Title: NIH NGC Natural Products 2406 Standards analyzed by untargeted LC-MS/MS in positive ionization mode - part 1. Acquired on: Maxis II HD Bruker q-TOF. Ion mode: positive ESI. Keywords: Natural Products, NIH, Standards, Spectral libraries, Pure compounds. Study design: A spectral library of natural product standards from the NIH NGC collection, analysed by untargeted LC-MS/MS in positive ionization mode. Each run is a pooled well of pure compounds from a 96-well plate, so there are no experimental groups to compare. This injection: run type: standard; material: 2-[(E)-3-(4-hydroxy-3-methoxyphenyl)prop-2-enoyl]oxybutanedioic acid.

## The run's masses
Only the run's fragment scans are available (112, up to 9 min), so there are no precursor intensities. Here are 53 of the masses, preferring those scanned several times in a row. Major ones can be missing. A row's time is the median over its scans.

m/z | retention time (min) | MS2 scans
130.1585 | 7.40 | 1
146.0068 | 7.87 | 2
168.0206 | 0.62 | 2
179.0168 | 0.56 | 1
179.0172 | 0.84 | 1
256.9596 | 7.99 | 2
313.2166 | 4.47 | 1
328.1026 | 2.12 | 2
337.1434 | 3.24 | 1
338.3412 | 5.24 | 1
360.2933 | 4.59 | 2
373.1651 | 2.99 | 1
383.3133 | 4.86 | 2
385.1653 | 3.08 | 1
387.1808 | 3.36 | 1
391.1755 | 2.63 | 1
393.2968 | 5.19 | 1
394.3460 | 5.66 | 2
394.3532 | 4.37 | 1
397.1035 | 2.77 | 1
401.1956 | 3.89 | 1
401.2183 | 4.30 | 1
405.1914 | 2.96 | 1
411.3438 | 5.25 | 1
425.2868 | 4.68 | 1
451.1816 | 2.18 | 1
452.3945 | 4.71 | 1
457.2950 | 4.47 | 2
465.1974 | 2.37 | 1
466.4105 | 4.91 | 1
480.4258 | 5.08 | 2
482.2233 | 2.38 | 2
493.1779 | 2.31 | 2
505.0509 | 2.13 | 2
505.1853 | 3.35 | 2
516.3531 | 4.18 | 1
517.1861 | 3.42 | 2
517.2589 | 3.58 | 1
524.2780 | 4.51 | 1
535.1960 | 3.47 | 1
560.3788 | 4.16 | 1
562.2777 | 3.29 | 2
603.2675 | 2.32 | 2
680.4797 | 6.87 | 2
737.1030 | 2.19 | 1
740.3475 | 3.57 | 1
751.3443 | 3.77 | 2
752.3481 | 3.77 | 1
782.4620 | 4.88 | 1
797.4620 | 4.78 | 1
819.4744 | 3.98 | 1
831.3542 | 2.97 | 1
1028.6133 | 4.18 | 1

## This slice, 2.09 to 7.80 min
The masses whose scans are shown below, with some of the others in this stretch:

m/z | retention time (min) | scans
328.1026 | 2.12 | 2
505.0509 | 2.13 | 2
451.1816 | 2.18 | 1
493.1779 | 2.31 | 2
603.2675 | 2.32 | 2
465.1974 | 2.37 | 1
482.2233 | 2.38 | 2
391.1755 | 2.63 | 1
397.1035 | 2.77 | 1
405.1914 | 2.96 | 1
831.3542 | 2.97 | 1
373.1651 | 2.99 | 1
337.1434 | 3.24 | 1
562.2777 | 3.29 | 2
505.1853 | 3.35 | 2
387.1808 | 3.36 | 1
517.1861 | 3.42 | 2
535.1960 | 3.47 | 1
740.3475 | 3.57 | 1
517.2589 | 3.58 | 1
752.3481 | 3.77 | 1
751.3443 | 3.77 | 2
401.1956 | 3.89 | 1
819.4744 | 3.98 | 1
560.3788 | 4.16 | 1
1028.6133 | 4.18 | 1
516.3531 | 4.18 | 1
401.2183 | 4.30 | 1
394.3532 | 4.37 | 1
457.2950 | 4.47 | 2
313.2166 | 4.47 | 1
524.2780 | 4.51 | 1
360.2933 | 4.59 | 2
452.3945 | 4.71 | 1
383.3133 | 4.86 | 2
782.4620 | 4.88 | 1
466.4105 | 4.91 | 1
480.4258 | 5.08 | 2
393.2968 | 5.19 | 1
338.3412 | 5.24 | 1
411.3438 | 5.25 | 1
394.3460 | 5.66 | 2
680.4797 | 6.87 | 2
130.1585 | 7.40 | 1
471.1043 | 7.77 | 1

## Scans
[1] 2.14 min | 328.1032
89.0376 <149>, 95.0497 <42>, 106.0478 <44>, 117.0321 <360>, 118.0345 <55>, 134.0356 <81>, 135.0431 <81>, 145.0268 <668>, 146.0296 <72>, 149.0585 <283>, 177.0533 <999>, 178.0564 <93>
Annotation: Tentatively feruloyl malate, COc1cc(C=CC(=O)OC(CC(=O)O)C(=O)O)ccc1O or a related isomer (C14H14O8, [M+NH4]+). Confidence 0.68.
Possible structures for C14H14O8 [M+NH4]+ (probability):
feruloyl malate, COc1cc(C=CC(=O)OC(CC(=O)O)C(=O)O)ccc1O: 0.23
COc1cc(C=CC(=O)OC(=O)C(O)CC(=O)O)ccc1O: 0.03
none of these: 0.74
Fragment ions:
m/z 89.0376 C7H5+
m/z 95.0497 C6H7O+
m/z 117.0321 C8H5O+
m/z 135.0431 C8H7O2+
m/z 145.0268 C9H5O2+
m/z 149.0585 C9H9O2+
m/z 177.0533 C10H9O3+

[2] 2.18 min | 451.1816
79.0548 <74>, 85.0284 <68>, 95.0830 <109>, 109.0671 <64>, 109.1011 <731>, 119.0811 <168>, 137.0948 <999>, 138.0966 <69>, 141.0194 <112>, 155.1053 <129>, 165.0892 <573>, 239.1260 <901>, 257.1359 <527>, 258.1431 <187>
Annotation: Tentative composition C19H31O12+. Confidence 0.58.
Fragment ions:
m/z 79.0548 C6H7+
m/z 85.0284 C4H5O2+
m/z 109.1011 C8H13+
m/z 137.0948 C9H13O+
m/z 141.0194 C6H5O4+
m/z 155.1053 C9H15O2+
m/z 165.0892 C10H13O2+
m/z 239.1260 C13H19O4+
m/z 257.1359 C13H21O5+

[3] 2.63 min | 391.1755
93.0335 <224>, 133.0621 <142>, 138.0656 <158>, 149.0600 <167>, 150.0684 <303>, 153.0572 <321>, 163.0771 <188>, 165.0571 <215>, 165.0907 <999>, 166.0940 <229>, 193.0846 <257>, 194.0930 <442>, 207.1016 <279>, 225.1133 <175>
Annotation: C21H27O7+; most likely C21H26O7 as [M+H]+. No structure assigned. Confidence 0.78.
Fragment ions:
m/z 93.0335 C6H5O+
m/z 149.0600 C9H9O2+
m/z 163.0771 C10H11O2+
m/z 165.0907 C10H13O2+
m/z 193.0846 C11H13O3+
m/z 207.1016 C12H15O3+
m/z 225.1133 C12H17O4+

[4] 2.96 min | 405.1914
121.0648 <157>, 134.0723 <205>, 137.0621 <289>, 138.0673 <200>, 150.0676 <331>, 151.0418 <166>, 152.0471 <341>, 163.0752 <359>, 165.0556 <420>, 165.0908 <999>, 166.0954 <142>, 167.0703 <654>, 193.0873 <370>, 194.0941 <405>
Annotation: C22H29O7+; most likely C22H28O7 as [M+H]+. No structure assigned. Confidence 0.84.
Possible structures for C22H28O7 [M+H]+ (probability):
COc1ccc(C(=O)C(C)Oc2c(OC)cc(CCCO)cc2OC)cc1OC (in silico): 0.07
C=CCc1cc(OC)c(OC(C)C(O)c2cc(OC)c(O)c(OC)c2)c(OC)c1: 0.05
none of these: 0.88
Fragment ions:
m/z 121.0648 C8H9O+
m/z 163.0752 C10H11O2+
m/z 165.0556 C9H9O3+
m/z 165.0908 C10H13O2+
m/z 167.0703 C9H11O3+
m/z 193.0873 C11H13O3+

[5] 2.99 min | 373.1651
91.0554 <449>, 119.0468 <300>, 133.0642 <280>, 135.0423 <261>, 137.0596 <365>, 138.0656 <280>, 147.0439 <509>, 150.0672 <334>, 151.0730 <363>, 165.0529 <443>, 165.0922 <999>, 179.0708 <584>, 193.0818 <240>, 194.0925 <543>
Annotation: The ion is C21H25O6+. Confidence 1.00.
Fragment ions:
m/z 91.0554 C7H7+
m/z 133.0642 C9H9O+
m/z 135.0423 C8H7O2+
m/z 137.0596 C8H9O2+
m/z 147.0439 C9H7O2+
m/z 165.0529 C9H9O3+
m/z 165.0922 C10H13O2+
m/z 179.0708 C10H11O3+

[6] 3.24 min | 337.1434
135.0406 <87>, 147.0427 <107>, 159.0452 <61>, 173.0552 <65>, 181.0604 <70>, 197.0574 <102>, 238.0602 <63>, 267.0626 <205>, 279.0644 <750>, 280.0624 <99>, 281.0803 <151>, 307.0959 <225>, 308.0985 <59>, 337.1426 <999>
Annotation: C21H21O4+; most likely C21H20O4 as [M+H]+. No structure assigned. Confidence 0.91.
Fragment ions:
m/z 147.0427 C9H7O2+
m/z 159.0452 C10H7O2+
m/z 197.0574 C13H9O2+
m/z 267.0626 C16H11O4+ loss of C5H10
m/z 279.0644 C17H11O4+ loss of C4H10
m/z 281.0803 C17H13O4+ loss of C4H8
m/z 307.0959 C19H15O4+ loss of C2H6
m/z 337.1426 precursor

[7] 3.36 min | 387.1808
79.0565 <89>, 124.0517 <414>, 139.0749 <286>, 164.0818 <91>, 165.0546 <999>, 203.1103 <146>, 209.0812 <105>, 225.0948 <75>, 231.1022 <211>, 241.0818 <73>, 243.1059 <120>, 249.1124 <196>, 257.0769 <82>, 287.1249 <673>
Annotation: C22H27O6+; most likely C22H26O6 as [M+H]+. No structure assigned. Confidence 0.84.
Possible structures for C22H26O6 [M+H]+ (probability):
CCC(C(C)=O)c1cc(OC)c(OC)cc1C(=O)c1ccc(OC)c(OC)c1: 0.29
1,4-bis(3,4-dimethoxyphenyl)-2,3-dimethylbutane-1,4-dione, COc1ccc(C(=O)C(C)C(C)C(=O)c2ccc(OC)c(OC)c2)cc1OC: 0.14
1,6-bis(2,5-dimethoxyphenyl)hexane-1,6-dione, COc1ccc(OC)c(C(=O)CCCCC(=O)c2cc(OC)ccc2OC)c1: 0.05
COc1ccc(C(=O)C2COC(c3ccc(OC)c(OC)c3)C2C)cc1OC: 0.05
none of these: 0.47
Fragment ions:
m/z 139.0749 C8H11O2+
m/z 165.0546 C9H9O3+
m/z 209.0812 C11H13O4+
m/z 231.1022 C14H15O3+
m/z 249.1124 C14H17O4+
m/z 287.1249 C17H19O4+

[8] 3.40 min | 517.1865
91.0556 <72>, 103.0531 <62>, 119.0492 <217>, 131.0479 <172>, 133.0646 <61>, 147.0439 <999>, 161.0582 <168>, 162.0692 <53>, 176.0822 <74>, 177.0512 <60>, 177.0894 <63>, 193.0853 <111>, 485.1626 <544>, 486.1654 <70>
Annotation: The ion is C30H29O8+. Confidence 0.92.
Fragment ions:
m/z 91.0556 C7H7+
m/z 103.0531 C8H7+
m/z 119.0492 C8H7O+
m/z 131.0479 C9H7O+
m/z 133.0646 C9H9O+
m/z 147.0439 C9H7O2+
m/z 161.0582 C10H9O2+
m/z 177.0894 C11H13O2+
m/z 193.0853 C11H13O3+
m/z 485.1626 C29H25O7+ loss of CH4O

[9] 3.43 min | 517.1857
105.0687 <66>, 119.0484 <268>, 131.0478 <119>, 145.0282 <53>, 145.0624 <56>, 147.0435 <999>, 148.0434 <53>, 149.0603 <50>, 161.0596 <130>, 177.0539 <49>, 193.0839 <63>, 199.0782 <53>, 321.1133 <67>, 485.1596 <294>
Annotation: The ion is C30H29O8+. Confidence 0.92.
Fragment ions:
m/z 105.0687 C8H9+
m/z 119.0484 C8H7O+
m/z 131.0478 C9H7O+
m/z 145.0282 C9H5O2+
m/z 147.0435 C9H7O2+
m/z 149.0603 C9H9O2+
m/z 161.0596 C10H9O2+
m/z 177.0539 C10H9O3+
m/z 193.0839 C11H13O3+
m/z 321.1133 C20H17O4+
m/z 485.1596 C29H25O7+ loss of CH4O

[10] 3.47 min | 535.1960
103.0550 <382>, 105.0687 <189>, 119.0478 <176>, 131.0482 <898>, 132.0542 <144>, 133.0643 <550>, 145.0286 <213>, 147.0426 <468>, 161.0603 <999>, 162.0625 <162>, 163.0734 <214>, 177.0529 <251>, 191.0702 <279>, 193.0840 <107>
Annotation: Tentative composition C30H31O9+. Confidence 0.82.
Fragment ions:
m/z 103.0550 C8H7+
m/z 105.0687 C8H9+
m/z 119.0478 C8H7O+
m/z 131.0482 C9H7O+
m/z 133.0643 C9H9O+
m/z 145.0286 C9H5O2+
m/z 147.0426 C9H7O2+
m/z 161.0603 C10H9O2+
m/z 177.0529 C10H9O3+
m/z 191.0702 C11H11O3+
m/z 193.0840 C11H13O3+

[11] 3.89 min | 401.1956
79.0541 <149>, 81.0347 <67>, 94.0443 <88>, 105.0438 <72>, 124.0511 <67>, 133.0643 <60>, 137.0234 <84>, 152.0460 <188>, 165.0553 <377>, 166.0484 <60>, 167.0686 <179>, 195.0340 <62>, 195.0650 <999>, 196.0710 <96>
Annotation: Tentative composition C23H29O6+. Confidence 0.59.
Fragment ions:
m/z 79.0541 C6H7+
m/z 81.0347 C5H5O+
m/z 133.0643 C9H9O+
m/z 137.0234 C7H5O3+
m/z 165.0553 C9H9O3+
m/z 167.0686 C9H11O3+
m/z 195.0650 C10H11O4+

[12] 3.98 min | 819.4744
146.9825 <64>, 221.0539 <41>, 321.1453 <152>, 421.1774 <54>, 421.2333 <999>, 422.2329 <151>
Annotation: The ion is C36H78NaO14P2+. Confidence 0.99.

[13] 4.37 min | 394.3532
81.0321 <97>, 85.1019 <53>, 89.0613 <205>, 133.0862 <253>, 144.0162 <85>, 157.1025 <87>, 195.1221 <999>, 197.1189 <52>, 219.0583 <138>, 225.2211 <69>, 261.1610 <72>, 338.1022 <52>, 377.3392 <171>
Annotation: Tentative composition C21H48NO5+. Confidence 0.53.
Possible structures for C21H44O5 [M+NH4]+ (probability):
2-[2-[2-(2-tridecoxyethoxy)ethoxy]ethoxy]ethanol, CCCCCCCCCCCCCOCCOCCOCCOCCO: 0.32
none of these: 0.68
Fragment ions:
m/z 81.0321 C5H5O+
m/z 85.1019 C6H13+
m/z 195.1221 C8H19O5+

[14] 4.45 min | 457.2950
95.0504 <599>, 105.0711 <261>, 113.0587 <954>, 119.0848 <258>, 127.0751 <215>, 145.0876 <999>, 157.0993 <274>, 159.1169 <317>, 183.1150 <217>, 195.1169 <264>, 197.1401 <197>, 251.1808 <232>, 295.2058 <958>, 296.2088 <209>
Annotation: Tentative composition C28H41O5+. Confidence 0.61.
Fragment ions:
m/z 95.0504 C6H7O+
m/z 105.0711 C8H9+
m/z 113.0587 C6H9O2+
m/z 119.0848 C9H11+
m/z 127.0751 C7H11O2+
m/z 145.0876 C7H13O3+
m/z 157.0993 C12H13+
m/z 159.1169 C12H15+
m/z 183.1150 C14H15+
m/z 195.1169 C15H15+
m/z 251.1808 C19H23+
m/z 295.2058 C21H27O+

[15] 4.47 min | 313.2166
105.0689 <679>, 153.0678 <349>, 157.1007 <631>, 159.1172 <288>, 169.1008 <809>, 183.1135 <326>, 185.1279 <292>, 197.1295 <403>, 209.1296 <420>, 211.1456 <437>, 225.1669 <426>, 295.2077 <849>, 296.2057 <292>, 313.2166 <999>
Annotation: The ion is C21H29O2+. Confidence 0.99.
Possible structures for C21H28O2 [M+H]+ (probability):
dydrogesterone, CC(=O)C1CCC2C3C=CC4=CC(=O)CCC4(C)C3CCC12C: 0.07
C=C1C=C2CCC3C4CCC(=O)C4(C)CCC3C23COCC1C3: 0.05
C=CCC1CC2(C)C(=O)CCC2C2CC=C3CC(=O)CCC3C12: 0.03
none of these: 0.85
Fragment ions:
m/z 105.0689 C8H9+
m/z 157.1007 C12H13+
m/z 159.1172 C12H15+
m/z 169.1008 C13H13+
m/z 211.1456 C16H19+
m/z 295.2077 C21H27O+ loss of H2O
m/z 313.2166 precursor

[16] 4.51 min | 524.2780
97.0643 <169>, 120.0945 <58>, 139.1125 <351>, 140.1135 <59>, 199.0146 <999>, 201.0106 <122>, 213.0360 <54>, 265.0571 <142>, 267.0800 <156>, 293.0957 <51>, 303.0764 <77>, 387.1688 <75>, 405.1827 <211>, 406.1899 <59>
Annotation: [M+NH4]+ of C28H39ClO6, probably Cylindrol A4, CC(=CCc1c(O)c(Cl)c(C)c(C=O)c1O)C(CC1(C)C(C)CCC(=O)C1C)OC(=O)CC(C)C. Confidence 0.75. Likely class: Organooxygen compounds.
Possible structures for C28H39ClO6 [M+NH4]+ (probability):
Cylindrol A4, CC(=CCc1c(O)c(Cl)c(C)c(C=O)c1O)C(CC1(C)C(C)CCC(=O)C1C)OC(=O)CC(C)C: 0.75
none of these: 0.25
Fragment ions:
m/z 97.0643 C6H9O+
m/z 139.1125 C9H15O+ (piece *C1(C)C(C)CCC(=O)C1C)
m/z 199.0146 C9H8ClO3+ (piece *Cc1c(O)c(Cl)c(C)c(C=O)c1O)
m/z 201.0106 C12H6ClO+
m/z 293.0957 C16H18ClO3+
m/z 405.1827 C23H30ClO4+

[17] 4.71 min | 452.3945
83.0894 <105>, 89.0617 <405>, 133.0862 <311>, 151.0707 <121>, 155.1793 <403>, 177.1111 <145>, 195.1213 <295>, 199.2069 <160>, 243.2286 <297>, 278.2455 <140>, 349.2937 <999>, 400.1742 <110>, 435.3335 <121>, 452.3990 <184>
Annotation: Tentative composition C24H54NO6+. This scan alone may not settle the call. Confidence 0.72.
Possible structures for C24H50O6 [M+NH4]+ (probability):
CCCCCCCCCCCCCCOCCOCCOCCOCCOCCO: 0.24
CCCCCCCCCCCCC(C)OCCOCCOCCOCCOCCO (in silico): 0.03
none of these: 0.73
Fragment ions:
m/z 155.1793 C11H23+
m/z 195.1213 C8H19O5+
m/z 199.2069 C13H27O+
m/z 349.2937 C19H41O5+
m/z 452.3990 precursor

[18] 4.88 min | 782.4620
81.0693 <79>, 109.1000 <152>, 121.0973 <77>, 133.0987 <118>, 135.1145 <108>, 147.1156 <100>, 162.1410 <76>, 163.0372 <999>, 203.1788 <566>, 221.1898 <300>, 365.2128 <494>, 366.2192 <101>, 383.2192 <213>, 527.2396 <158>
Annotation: Tentative composition C48H64NO8+. Confidence 0.84.
Fragment ions:
m/z 81.0693 C6H9+
m/z 109.1000 C8H13+
m/z 147.1156 C11H15+
m/z 163.0372 C9H7O3+
m/z 203.1788 C15H23+
m/z 221.1898 C15H25O+
m/z 383.2192 C24H31O4+
m/z 527.2396 C33H35O6+

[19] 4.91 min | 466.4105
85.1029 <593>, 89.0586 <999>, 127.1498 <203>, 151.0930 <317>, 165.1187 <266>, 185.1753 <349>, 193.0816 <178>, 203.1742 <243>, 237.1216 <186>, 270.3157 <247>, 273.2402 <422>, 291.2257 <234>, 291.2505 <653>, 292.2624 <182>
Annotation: Tentative composition C25H56NO6+. Confidence 0.53.
Fragment ions:
m/z 85.1029 C6H13+
m/z 127.1498 C9H19+
m/z 270.3157 C18H40N+
m/z 291.2505 C16H35O4+

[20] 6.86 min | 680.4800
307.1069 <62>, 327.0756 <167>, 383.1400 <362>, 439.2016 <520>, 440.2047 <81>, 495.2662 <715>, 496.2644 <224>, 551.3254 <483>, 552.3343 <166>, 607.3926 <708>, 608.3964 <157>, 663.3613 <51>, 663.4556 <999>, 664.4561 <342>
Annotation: The ion is C42H67NO4P+. Confidence 0.94.
Fragment ions:
m/z 307.1069 C16H20O4P+
m/z 327.0756 C18H16O4P+
m/z 383.1400 C22H24O4P+
m/z 439.2016 C26H32O4P+
m/z 495.2662 C30H40O4P+
m/z 496.2644 C29H39NO4P+
m/z 551.3254 C34H48O4P+
m/z 607.3926 C38H56O4P+ loss of C4H11N
m/z 663.4556 C42H64O4P+ loss of NH3

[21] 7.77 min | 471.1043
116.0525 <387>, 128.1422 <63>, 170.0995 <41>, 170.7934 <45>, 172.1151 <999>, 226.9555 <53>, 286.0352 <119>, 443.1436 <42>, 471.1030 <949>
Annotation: Likely aluminium adduct ion: AlC17H25O12Na+. Confidence 0.61.

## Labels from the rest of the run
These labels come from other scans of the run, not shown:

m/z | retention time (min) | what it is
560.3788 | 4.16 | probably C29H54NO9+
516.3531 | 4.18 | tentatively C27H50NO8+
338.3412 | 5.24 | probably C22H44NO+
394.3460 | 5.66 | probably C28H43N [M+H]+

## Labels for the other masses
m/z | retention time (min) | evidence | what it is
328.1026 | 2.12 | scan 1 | tentatively feruloyl malate or an isomer, C14H14O8 [M+NH4]+
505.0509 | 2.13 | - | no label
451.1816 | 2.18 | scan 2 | tentatively C19H31O12+
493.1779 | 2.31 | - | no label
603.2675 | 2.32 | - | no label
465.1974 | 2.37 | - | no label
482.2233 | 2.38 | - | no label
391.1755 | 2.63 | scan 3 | probably C21H26O7 [M+H]+
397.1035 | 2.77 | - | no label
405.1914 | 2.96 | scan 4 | probably C22H28O7 [M+H]+
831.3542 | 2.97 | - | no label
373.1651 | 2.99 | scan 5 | C21H25O6+
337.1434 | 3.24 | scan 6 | probably C21H20O4 [M+H]+
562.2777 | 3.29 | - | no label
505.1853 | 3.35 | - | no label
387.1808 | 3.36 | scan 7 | probably C22H26O6 [M+H]+
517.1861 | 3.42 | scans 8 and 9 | C30H29O8+
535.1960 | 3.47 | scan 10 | tentatively C30H31O9+
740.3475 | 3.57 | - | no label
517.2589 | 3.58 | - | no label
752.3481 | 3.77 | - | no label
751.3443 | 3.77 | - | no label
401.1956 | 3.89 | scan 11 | tentatively C23H29O6+
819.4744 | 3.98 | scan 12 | C36H78NaO14P2+
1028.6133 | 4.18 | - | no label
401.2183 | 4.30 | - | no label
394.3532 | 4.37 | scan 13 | tentatively C21H48NO5+
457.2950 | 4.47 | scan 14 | tentatively C28H41O5+
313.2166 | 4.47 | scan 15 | C21H29O2+
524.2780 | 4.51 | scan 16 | likely Cylindrol A4, C28H39ClO6 [M+NH4]+
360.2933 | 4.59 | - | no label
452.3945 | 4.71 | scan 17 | tentatively C24H54NO6+
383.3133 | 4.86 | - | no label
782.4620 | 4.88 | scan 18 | tentatively C48H64NO8+
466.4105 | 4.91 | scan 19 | tentatively C25H56NO6+
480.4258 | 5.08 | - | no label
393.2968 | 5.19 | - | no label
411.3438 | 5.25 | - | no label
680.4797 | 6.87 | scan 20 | C42H67NO4P+
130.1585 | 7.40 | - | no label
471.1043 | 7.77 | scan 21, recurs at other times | probably an aluminium adduct ion (perhaps background, or a peak's tail)